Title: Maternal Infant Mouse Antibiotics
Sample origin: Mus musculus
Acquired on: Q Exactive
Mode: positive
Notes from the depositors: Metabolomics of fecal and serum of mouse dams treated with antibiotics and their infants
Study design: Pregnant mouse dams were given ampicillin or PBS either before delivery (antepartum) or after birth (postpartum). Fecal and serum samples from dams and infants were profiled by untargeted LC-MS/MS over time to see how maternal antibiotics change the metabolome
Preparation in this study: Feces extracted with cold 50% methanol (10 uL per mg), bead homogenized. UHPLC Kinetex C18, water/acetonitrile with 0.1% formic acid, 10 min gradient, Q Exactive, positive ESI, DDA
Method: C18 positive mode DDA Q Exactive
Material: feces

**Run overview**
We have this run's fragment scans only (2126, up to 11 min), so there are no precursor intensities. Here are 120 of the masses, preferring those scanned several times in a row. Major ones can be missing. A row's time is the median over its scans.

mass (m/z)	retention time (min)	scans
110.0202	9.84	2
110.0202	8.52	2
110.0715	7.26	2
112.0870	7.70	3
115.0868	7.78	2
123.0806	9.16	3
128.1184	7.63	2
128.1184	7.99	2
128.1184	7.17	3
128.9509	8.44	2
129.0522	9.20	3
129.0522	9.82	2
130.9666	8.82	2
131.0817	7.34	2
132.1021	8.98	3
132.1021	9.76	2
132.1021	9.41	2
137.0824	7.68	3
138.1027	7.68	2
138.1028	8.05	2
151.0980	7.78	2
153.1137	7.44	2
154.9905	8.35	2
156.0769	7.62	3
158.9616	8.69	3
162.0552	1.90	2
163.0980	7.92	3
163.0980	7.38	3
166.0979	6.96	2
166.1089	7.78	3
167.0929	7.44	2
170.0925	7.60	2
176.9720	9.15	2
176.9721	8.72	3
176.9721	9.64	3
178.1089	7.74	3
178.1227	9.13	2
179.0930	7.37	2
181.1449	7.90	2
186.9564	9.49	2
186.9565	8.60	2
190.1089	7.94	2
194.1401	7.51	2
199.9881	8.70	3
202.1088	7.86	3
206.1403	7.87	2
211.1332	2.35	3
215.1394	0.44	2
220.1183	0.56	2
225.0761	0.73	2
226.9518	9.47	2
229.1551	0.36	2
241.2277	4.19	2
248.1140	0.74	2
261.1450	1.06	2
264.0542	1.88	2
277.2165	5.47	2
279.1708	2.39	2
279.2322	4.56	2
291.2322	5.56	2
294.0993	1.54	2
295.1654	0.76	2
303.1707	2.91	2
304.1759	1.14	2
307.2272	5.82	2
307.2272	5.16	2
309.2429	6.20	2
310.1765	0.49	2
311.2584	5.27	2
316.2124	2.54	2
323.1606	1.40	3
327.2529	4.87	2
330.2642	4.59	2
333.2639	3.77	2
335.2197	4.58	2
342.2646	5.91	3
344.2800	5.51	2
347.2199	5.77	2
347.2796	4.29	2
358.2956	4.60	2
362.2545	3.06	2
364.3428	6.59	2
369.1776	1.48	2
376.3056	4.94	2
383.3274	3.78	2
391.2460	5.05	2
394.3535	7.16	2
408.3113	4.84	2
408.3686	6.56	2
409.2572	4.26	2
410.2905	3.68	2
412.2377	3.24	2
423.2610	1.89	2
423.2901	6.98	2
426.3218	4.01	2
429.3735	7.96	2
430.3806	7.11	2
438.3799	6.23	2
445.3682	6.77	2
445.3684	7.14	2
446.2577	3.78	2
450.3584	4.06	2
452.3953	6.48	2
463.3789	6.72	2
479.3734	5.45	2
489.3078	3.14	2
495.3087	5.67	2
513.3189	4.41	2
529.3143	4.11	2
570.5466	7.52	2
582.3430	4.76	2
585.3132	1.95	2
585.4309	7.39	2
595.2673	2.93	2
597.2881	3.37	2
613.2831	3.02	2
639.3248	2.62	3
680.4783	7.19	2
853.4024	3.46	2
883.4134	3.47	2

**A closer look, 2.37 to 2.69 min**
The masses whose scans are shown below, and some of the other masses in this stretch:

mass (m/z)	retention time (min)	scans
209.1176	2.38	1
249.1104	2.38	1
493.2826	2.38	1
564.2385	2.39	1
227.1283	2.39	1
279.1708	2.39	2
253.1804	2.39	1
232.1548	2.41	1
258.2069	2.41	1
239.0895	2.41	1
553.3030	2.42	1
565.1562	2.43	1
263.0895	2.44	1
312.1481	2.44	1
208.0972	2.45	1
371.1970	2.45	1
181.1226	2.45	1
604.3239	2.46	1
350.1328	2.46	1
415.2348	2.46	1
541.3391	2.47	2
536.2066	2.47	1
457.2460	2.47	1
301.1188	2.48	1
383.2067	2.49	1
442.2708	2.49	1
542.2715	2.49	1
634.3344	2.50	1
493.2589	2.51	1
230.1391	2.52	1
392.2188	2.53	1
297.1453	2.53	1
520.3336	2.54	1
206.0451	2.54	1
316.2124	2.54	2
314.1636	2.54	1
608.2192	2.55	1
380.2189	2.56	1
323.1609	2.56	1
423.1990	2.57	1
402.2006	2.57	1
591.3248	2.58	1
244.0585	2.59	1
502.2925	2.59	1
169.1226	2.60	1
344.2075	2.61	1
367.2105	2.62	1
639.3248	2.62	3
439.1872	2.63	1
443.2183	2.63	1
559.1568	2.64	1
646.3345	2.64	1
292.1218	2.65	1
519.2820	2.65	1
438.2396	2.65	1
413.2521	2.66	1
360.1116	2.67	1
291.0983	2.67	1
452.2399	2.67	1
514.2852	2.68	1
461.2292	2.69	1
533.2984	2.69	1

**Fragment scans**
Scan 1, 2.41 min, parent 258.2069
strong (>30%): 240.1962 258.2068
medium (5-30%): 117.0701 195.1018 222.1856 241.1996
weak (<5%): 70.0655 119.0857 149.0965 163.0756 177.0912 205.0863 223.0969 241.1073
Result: Ion C14H28NO3+, likely [M+H]+ of C14H27NO3; structure open.
Ranked candidates for C14H27NO3 [M+H]+: CC1NC(CCCCCCCC(=O)O)CCC1O (0.14) | other (0.86)
Peak formulas, by exact mass: 70.0655 C4H8N+ (C10H20O3 lost) | 117.0701 C9H9+ | 119.0857 C9H11+ | 222.1856 C14H24NO+ (2 H2O lost) | 240.1962 C14H26NO2+ (H2O lost) | 258.2068 C14H28NO3+ precursor

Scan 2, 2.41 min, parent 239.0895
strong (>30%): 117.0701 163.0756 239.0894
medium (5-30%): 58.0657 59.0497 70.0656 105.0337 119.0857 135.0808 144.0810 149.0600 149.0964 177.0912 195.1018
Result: By mass alone: 144.0810 C10H10N+, 70.0656 C4H8N+, 59.0497 C3H7O+.

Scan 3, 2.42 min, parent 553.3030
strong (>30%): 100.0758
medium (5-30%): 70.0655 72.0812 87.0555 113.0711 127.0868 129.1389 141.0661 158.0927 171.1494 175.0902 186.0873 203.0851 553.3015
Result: Ion formula probably C30H41N4O6+.
Peak formulas, by exact mass: 70.0655 C4H8N+ | 72.0812 C4H10N+ | 87.0555 C3H7N2O+ | 100.0758 C5H10NO+ | 113.0711 C5H9N2O+ | 127.0868 C6H11N2O+ | 129.1389 C7H17N2+ | 141.0661 C6H9N2O2+ | 158.0927 C6H12N3O2+ | 171.1494 C9H19N2O+ | 186.0873 C7H12N3O3+ | 203.0851 C16H11+ | 553.3015 C30H41N4O6+ precursor

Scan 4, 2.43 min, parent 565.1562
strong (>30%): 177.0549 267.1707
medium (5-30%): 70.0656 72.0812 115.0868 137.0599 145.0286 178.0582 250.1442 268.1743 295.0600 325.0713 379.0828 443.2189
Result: Ion C26H29O14+, likely [M+H]+ of C26H28O14; structure open.
Ranked candidates for C26H28O14 [M+H]+: Schaftoside, O=c1cc(-c2ccc(O)cc2)oc2c(C3OCC(O)C(O)C3O)c(O)c(C3OC(CO)C(O)C(O)C3O)c(O)c12 (0.28) | Isoschaftoside, O=c1cc(-c2ccc(O)cc2)oc2c(C3OC(CO)C(O)C(O)C3O)c(O)c(C3OCC(O)C(O)C3O)c(O)c12 (0.13) | other (0.59)
Peak formulas, by exact mass: 137.0599 C8H9O2+ | 145.0286 C9H5O2+ | 177.0549 C10H9O3+ | 295.0600 C17H11O5+ | 325.0713 C18H13O6+

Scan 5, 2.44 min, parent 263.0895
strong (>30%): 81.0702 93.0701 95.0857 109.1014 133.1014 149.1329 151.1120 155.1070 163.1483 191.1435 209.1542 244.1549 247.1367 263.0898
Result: By mass alone: 155.1070 C9H15O2+, 151.1120 C10H15O+, 133.1014 C10H13+, 109.1014 C8H13+, 95.0857 C7H11+, 93.0701 C7H9+, 81.0702 C6H9+.

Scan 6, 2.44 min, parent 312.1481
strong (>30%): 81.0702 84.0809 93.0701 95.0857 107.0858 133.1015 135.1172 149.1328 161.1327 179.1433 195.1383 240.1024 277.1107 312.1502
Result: Mass differences fit H2O + NH3 to 277.1107. By mass alone: 161.1327 C12H17+, 149.1328 C11H17+, 135.1172 C10H15+, 133.1015 C10H13+, 107.0858 C8H11+, 95.0857 C7H11+, 93.0701 C7H9+, 84.0809 C5H10N+, 81.0702 C6H9+. Candidate ion formulas, none certain: C12H26NO6S+, score 0.20.

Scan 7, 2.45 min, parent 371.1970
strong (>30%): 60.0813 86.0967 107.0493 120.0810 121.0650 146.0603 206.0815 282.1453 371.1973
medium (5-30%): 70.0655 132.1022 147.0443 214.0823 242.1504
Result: Ion C21H27N2O4+, likely [M]+ of C21H27N2O4; structure open. Likely class: Carboxylic acids and derivatives.
Ranked candidates for C21H27N2O4 [M]+: C[N+](C)(C)C(Cc1ccc(O)cc1)C(=O)NC(Cc1ccccc1)C(=O)O (in silico) (0.22) | other (0.78)
Peak formulas, by exact mass: 60.0813 C3H10N+ | 70.0655 C4H8N+ | 86.0967 C5H12N+ | 107.0493 C7H7O+ | 120.0810 C8H10N+ | 121.0650 C8H9O+ | 132.1022 C6H14NO2+ | 146.0603 C9H8NO+ | 147.0443 C9H7O2+ | 206.0815 C11H12NO3+ (C10H15NO lost) | 371.1973 C21H27N2O4+ precursor

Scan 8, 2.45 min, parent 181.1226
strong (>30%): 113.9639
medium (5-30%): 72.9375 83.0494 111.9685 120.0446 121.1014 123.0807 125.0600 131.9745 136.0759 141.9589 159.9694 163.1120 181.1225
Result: Ion formula probably C11H17O2+. This scan alone may not settle the call. Some main peaks are unassigned, so the spectrum may be mixed.

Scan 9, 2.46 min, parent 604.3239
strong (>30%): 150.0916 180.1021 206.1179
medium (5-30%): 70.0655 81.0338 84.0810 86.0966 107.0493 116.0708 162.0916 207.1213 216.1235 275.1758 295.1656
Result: Candidate ion formulas, none certain: C31H46N3O9+, score 0.55. Under C31H46N3O9+: peaks explained: 295.1656 C15H23N2O4+, 275.1758 C16H23N2O2+, 216.1235 C10H18NO4+, 206.1179 C12H16NO2+, 180.1021 C10H14NO2+, 162.0916 C10H12NO+, 150.0916 C9H12NO+, 116.0708 C5H10NO2+, 107.0493 C7H7O+, 86.0966 C5H12N+, 84.0810 C5H10N+, 81.0338 C5H5O+, 70.0655 C4H8N+.

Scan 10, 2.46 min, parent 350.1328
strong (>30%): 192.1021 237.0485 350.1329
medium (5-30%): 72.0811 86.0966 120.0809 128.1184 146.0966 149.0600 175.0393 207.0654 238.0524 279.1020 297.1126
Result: Ion C14H21N3NaO6+, likely [M+Na]+ of C14H21N3O6; structure open. Another ion of the same compound would help confirm this.
Peak formulas, by exact mass: 72.0811 C4H10N+ | 86.0966 C5H12N+ | 120.0809 C8H10N+ | 128.1184 C6H14N3+ | 146.0966 C10H12N+ | 149.0600 C9H9O2+ | 175.0393 C10H7O3+ | 192.1021 C11H14NO2+ (C3H7N2NaO4 lost) | 207.0654 C11H11O4+ (C3H10N3NaO2 lost) | 237.0485 C8H10N2NaO5+ (C6H11NO lost) | 350.1329 C14H21N3NaO6+ precursor

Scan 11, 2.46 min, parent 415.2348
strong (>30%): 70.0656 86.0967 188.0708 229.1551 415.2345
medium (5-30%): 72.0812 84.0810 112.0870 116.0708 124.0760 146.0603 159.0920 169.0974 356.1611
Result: Ion formula probably C22H31N4O4+.
Ranked candidates: CC(C(=O)N1CCCC1C(=O)NC(Cc1c[nH]c2ccccc12)C(=O)O)[N+](C)(C)C as [M]+ (in silico) (0.08) | CCC(C)C(N)C(=O)N1CCCC1C(=O)NC(Cc1c[nH]c2ccccc12)C(=O)O as [M+H]+ (0.03) | other (0.89)
Peak formulas, by exact mass: 70.0656 C4H8N+ | 72.0812 C4H10N+ | 84.0810 C5H10N+ | 86.0967 C5H12N+ | 112.0870 C5H10N3+ | 116.0708 C5H10NO2+ | 124.0760 C7H10NO+ | 146.0603 C9H8NO+ | 159.0920 C10H11N2+ | 169.0974 C8H13N2O2+ | 188.0708 C11H10NO2+ | 229.1551 C11H21N2O3+ (C11H10N2O lost) | 356.1611 C19H22N3O4+ (C3H9N lost) | 415.2345 C22H31N4O4+ precursor

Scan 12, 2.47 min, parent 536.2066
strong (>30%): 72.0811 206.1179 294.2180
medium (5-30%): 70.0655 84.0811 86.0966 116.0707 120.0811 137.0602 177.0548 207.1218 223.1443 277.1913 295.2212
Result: Ion C25H34N3O8S+, likely [M+H]+ of C25H33N3O8S; structure open.
Peak formulas, by exact mass: 70.0655 C4H8N+ | 72.0811 C4H10N+ | 84.0811 C5H10N+ | 86.0966 C5H12N+ | 116.0707 C5H10NO2+ | 120.0811 C8H10N+ | 137.0602 C8H9O2+ | 177.0548 C10H9O3+ | 206.1179 C12H16NO2+ | 223.1443 C12H19N2O2+ | 277.1913 C16H25N2O2+ | 294.2180 C16H28N3O2+

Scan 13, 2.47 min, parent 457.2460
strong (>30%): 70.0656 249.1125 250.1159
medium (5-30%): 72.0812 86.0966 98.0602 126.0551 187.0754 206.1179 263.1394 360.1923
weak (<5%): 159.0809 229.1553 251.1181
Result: By mass alone: 126.0551 C6H8NO2+, 98.0602 C5H8NO+, 86.0966 C5H12N+, 72.0812 C4H10N+, 70.0656 C4H8N+.

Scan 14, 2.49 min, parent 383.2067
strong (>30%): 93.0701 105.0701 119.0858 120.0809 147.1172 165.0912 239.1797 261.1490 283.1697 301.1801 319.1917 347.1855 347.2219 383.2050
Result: Mass differences fit 2 H2O to 347.1855, CH2O2 + H2O to 319.1917. By mass alone: 147.1172 C11H15+, 120.0809 C8H10N+, 119.0858 C9H11+, 105.0701 C8H9+, 93.0701 C7H9+.

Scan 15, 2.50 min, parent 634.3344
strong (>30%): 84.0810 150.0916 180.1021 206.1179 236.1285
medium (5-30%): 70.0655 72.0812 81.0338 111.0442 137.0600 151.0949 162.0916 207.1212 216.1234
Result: Candidate ion formulas, none certain: C32H48N3O10+, score 0.51. Under C32H48N3O10+: assigned ions: 236.1285 C13H18NO3+, 216.1234 C10H18NO4+, 206.1179 C12H16NO2+, 180.1021 C10H14NO2+, 162.0916 C10H12NO+, 150.0916 C9H12NO+, 137.0600 C8H9O2+, 111.0442 C6H7O2+, 84.0810 C5H10N+, 81.0338 C5H5O+, 72.0812 C4H10N+, 70.0655 C4H8N+.

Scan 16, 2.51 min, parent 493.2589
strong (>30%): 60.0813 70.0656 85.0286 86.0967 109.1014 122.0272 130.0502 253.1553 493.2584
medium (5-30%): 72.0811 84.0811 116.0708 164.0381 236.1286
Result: By mass alone: 130.0502 C5H8NO3+, 116.0708 C5H10NO2+, 109.1014 C8H13+, 86.0967 C5H12N+, 85.0286 C4H5O2+, 84.0811 C5H10N+, 72.0811 C4H10N+, 70.0656 C4H8N+, 60.0813 C3H10N+.

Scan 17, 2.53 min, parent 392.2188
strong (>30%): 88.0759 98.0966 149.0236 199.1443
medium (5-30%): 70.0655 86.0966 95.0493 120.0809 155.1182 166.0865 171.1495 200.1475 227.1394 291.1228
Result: Ion formula probably C20H30N3O5+.
Peak formulas, by exact mass: 70.0655 C4H8N+ | 86.0966 C5H12N+ | 88.0759 C4H10NO+ | 95.0493 C6H7O+ | 98.0966 C6H12N+ | 120.0809 C8H10N+ | 149.0236 C8H5O3+ | 155.1182 C8H15N2O+ | 166.0865 C9H12NO2+ | 171.1495 C9H19N2O+ | 199.1443 C10H19N2O2+ (C10H11NO3 lost) | 227.1394 C11H19N2O3+ (C9H11NO2 lost) | 291.1228 C16H19O5+ (C4H11N3 lost)

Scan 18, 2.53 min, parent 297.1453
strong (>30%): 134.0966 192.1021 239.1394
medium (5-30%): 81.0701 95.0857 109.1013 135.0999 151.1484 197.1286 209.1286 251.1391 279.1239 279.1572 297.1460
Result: Ion C14H21N2O5+, likely [M+H]+ of C14H20N2O5; structure open. This scan alone may not settle the call.
Peak formulas, by exact mass: 81.0701 C6H9+ | 95.0857 C7H11+ | 109.1013 C8H13+ (C6H8N2O5 lost) | 134.0966 C9H12N+ (C5H9NO5 lost) | 151.1484 C11H19+ (C3H2N2O5 lost) | 192.1021 C11H14NO2+ (C3H7NO3 lost) | 197.1286 C10H17N2O2+ (C4H4O3 lost) | 209.1286 C11H17N2O2+ (C3H4O3 lost) | 239.1394 C12H19N2O3+ (C2H2O2 lost) | 251.1391 C13H19N2O3+ (CH2O2 lost) | 297.1460 C14H21N2O5+ precursor

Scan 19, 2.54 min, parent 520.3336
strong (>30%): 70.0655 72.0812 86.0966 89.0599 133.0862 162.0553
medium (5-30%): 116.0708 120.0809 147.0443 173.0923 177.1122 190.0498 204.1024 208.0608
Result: Ion formula probably C22H50NO12+. This scan alone may not settle the call.
Peak formulas, by exact mass: 89.0599 C4H9O2+ | 133.0862 C6H13O3+ | 147.0443 C9H7O2+ | 162.0553 C9H8NO2+ | 177.1122 C8H17O4+ | 190.0498 C10H8NO3+ | 204.1024 C12H14NO2+ | 208.0608 C10H10NO4+

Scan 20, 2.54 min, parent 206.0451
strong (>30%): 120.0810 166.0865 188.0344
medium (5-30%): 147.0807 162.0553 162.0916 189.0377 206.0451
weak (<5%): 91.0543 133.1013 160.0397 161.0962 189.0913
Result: Ion C10H8NO4+, likely [M+H]+ of C10H7NO4; structure open. Some main peaks are unassigned, so the spectrum may be mixed.

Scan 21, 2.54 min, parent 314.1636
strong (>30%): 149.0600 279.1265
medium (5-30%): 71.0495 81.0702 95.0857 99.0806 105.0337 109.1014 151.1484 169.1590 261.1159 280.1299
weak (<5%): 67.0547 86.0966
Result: Mass differences fit H2O + NH3 to 279.1265. By mass alone: 169.1590 C11H21O+, 151.1484 C11H19+, 109.1014 C8H13+, 99.0806 C6H11O+, 95.0857 C7H11+, 81.0702 C6H9+, 71.0495 C4H7O+. Candidate ion formulas, none certain: C12H28NO6S+, score 0.14.

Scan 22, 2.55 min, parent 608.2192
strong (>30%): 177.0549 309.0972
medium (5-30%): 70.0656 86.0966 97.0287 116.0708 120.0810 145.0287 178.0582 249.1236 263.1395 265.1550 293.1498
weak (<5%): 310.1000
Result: Tentatively COc1cc(C=CC(=O)OCC2OC(OC3C(O)COC(OC4COC(O)C(O)C4O)C3O)C(O)C2O)ccc1O or a related isomer (C25H34O16, [M+NH4]+). Likely class: Cinnamic acids and derivatives.
Peak formulas, by exact mass: 97.0287 C5H5O2+ | 145.0287 C9H5O2+ | 177.0549 C10H9O3+ | 309.0972 C15H17O7+

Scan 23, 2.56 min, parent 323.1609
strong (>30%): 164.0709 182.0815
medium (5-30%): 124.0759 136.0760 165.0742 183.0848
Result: Ion formula probably C16H23N2O5+.
Peak formulas, by exact mass: 124.0759 C7H10NO+ (C9H13NO4 lost) | 136.0760 C8H10NO+ (C8H13NO4 lost) | 164.0709 C9H10NO2+ (C7H13NO3 lost) | 182.0815 C9H12NO3+ (C7H11NO2 lost)

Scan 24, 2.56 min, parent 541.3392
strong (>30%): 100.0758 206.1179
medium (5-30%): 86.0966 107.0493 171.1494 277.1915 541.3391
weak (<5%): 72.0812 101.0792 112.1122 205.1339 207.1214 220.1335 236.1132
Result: Ion formula probably C30H45N4O5+. Likely class: Phenols.
Peak formulas, by exact mass: 86.0966 C5H12N+ | 100.0758 C5H10NO+ | 107.0493 C7H7O+ | 112.1122 C7H14N+ | 171.1494 C9H19N2O+ | 205.1339 C12H17N2O+ | 206.1179 C12H16NO2+ | 277.1915 C16H25N2O2+ | 541.3391 C30H45N4O5+ precursor

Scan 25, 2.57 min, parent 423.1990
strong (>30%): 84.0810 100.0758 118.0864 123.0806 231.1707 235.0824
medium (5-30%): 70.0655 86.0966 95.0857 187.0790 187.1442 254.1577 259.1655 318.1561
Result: Ion C18H35N2O5S2+, likely [M+H]+ of C18H34N2O5S2; structure open. Likely class: Carboxylic acids and derivatives. This scan alone may not settle the call.
Peak formulas, by exact mass: 70.0655 C4H8N+ | 84.0810 C5H10N+ | 86.0966 C5H12N+ | 95.0857 C7H11+ | 100.0758 C5H10NO+ | 118.0864 C5H12NO2+ | 123.0806 C8H11O+ | 187.0790 C9H15O2S+ | 187.1442 C9H19N2O2+ | 231.1707 C11H23N2O3+ (C7H12O2S2 lost) | 235.0824 C10H19O2S2+ (C8H16N2O3 lost) | 254.1577 C14H24NOS+ (C4H11NO4S lost) | 259.1655 C12H23N2O4+ (C6H12OS2 lost) | 318.1561 C15H28NO2S2+ (C3H7NO3 lost)

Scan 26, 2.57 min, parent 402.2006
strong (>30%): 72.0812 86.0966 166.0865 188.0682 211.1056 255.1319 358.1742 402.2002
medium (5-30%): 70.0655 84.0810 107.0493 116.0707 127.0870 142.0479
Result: Tentatively Ile-Thr-Phe, CCC(C)C(N)C(=O)NC(C(=O)NC(Cc1ccccc1)C(=O)O)C(C)O or a related isomer (C19H29N3O5, [M+Na]+).
Peak formulas, by exact mass: 70.0655 C4H8N+ | 72.0812 C4H10N+ | 84.0810 C5H10N+ | 86.0966 C5H12N+ | 107.0493 C7H7O+ | 116.0707 C5H10NO2+ | 127.0870 C6H11N2O+ | 142.0479 C4H9NNaO3+ | 166.0865 C9H12NO2+ | 188.0682 C9H11NNaO2+ | 211.1056 C8H16N2NaO3+ (C11H13NO2 lost) | 255.1319 C10H20N2NaO4+ (C9H9NO lost) | 358.1742 C17H25N3NaO4+ (C2H4O lost) | 402.2002 C19H29N3NaO5+ precursor

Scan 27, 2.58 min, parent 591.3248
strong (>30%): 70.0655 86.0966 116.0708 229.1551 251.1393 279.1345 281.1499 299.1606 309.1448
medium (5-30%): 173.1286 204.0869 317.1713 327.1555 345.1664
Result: Ion C26H47N4O11+, likely [M+H]+ of C26H46N4O11; structure open.
Peak formulas, by exact mass: 70.0655 C4H8N+ | 86.0966 C5H12N+ | 116.0708 C5H10NO2+ | 173.1286 C8H17N2O2+ | 204.0869 C8H14NO5+ | 229.1551 C11H21N2O3+ | 251.1393 C13H19N2O3+ | 279.1345 C14H19N2O4+ | 281.1499 C14H21N2O4+ | 299.1606 C14H23N2O5+ | 309.1448 C15H21N2O5+ | 317.1713 C14H25N2O6+ | 327.1555 C15H23N2O6+ | 345.1664 C15H25N2O7+

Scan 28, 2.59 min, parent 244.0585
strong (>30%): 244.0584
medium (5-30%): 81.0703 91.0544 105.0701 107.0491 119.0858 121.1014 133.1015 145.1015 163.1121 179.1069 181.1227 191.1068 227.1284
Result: Ion formula C11H11NNaO4+; adduct and structure open. Another ion of the same compound would help confirm this. Some main peaks are unassigned, so the spectrum may be mixed.

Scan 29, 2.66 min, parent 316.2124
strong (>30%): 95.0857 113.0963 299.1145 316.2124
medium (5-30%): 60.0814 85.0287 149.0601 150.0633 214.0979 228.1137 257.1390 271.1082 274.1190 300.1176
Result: By mass alone: 113.0963 C7H13O+, 95.0857 C7H11+, 85.0287 C4H5O2+, 60.0814 C3H10N+.

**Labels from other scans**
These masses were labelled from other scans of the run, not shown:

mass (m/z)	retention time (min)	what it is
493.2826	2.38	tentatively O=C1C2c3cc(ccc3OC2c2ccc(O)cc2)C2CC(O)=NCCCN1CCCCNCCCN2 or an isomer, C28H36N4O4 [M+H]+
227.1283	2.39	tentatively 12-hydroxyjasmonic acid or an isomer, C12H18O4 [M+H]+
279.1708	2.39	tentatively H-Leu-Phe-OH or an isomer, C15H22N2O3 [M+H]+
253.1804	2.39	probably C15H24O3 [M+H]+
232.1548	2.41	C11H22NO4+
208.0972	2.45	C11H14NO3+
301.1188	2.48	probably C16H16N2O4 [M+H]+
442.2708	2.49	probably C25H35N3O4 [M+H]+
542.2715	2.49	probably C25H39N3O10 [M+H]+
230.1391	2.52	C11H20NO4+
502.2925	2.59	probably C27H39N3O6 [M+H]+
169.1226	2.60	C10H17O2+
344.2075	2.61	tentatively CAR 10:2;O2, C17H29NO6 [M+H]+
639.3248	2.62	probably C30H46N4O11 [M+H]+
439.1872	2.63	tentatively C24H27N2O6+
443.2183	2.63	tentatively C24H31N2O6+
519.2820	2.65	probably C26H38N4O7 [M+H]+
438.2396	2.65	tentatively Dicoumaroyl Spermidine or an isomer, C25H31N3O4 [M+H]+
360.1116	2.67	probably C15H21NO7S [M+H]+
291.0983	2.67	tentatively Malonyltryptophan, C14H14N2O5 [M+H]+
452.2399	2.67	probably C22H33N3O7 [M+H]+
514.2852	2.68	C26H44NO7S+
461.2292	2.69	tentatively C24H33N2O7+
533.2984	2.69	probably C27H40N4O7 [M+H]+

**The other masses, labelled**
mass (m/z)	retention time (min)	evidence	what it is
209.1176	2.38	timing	probably [M+H-H2O]+ of the molecule that gives 227.1283 (tentatively 12-hydroxyjasmonic acid or an isomer)
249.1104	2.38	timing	probably [M+Na]+ of the molecule that gives 227.1283 (tentatively 12-hydroxyjasmonic acid or an isomer)
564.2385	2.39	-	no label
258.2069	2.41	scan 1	probably C14H27NO3 [M+H]+
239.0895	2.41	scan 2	no label
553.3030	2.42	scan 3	tentatively C30H41N4O6+
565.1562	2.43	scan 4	probably C26H28O14 [M+H]+
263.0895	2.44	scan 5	no label
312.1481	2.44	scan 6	no label
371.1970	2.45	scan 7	probably C21H27N2O4 [M]+
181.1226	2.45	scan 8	tentatively C11H17O2+ (the spectrum may be mixed)
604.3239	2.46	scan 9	no label
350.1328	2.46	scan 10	probably C14H21N3O6 [M+Na]+
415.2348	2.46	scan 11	tentatively C22H31N4O4+
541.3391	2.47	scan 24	tentatively C30H45N4O5+
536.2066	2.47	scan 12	probably C25H33N3O8S [M+H]+
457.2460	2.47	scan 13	no label
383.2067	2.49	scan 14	no label
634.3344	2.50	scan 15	no label
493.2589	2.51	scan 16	no label
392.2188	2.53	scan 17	tentatively C20H30N3O5+
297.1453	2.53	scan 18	probably C14H20N2O5 [M+H]+
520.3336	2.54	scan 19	tentatively C22H50NO12+
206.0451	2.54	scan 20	probably C10H7NO4 [M+H]+ (the spectrum may be mixed)
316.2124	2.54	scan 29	no label
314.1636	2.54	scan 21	no label
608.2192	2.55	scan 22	tentatively COc1cc(C=CC(=O)OCC2OC(OC3C(O)COC(OC4COC(O)C(O)C4O)C3O)C(O)C2O)ccc1O or an isomer, C25H34O16 [M+NH4]+
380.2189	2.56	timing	probably [M+H]+ of the molecule that gives 402.2006 (tentatively Ile-Thr-Phe or an isomer)
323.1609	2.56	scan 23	tentatively C16H23N2O5+
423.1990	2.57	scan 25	probably C18H34N2O5S2 [M+H]+
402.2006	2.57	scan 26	tentatively Ile-Thr-Phe or an isomer, C19H29N3O5 [M+Na]+
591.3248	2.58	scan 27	probably C26H46N4O11 [M+H]+
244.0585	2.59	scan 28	probably C11H11NNaO4+ (the spectrum may be mixed)
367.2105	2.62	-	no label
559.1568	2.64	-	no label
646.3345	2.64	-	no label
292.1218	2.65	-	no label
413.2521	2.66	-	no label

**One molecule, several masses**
- At 2.39 min, 3 masses probably come from one molecule, tentatively 12-hydroxyjasmonic acid or an isomer (C12H18O4): 227.1283 [M+H]+, 249.1104 [M+Na]+ and 209.1176 [M+H-H2O]+.
- At 2.57 min, 2 masses probably come from one molecule, tentatively Ile-Thr-Phe or an isomer (C19H29N3O5): 402.2006 [M+Na]+ and 380.2189 [M+H]+.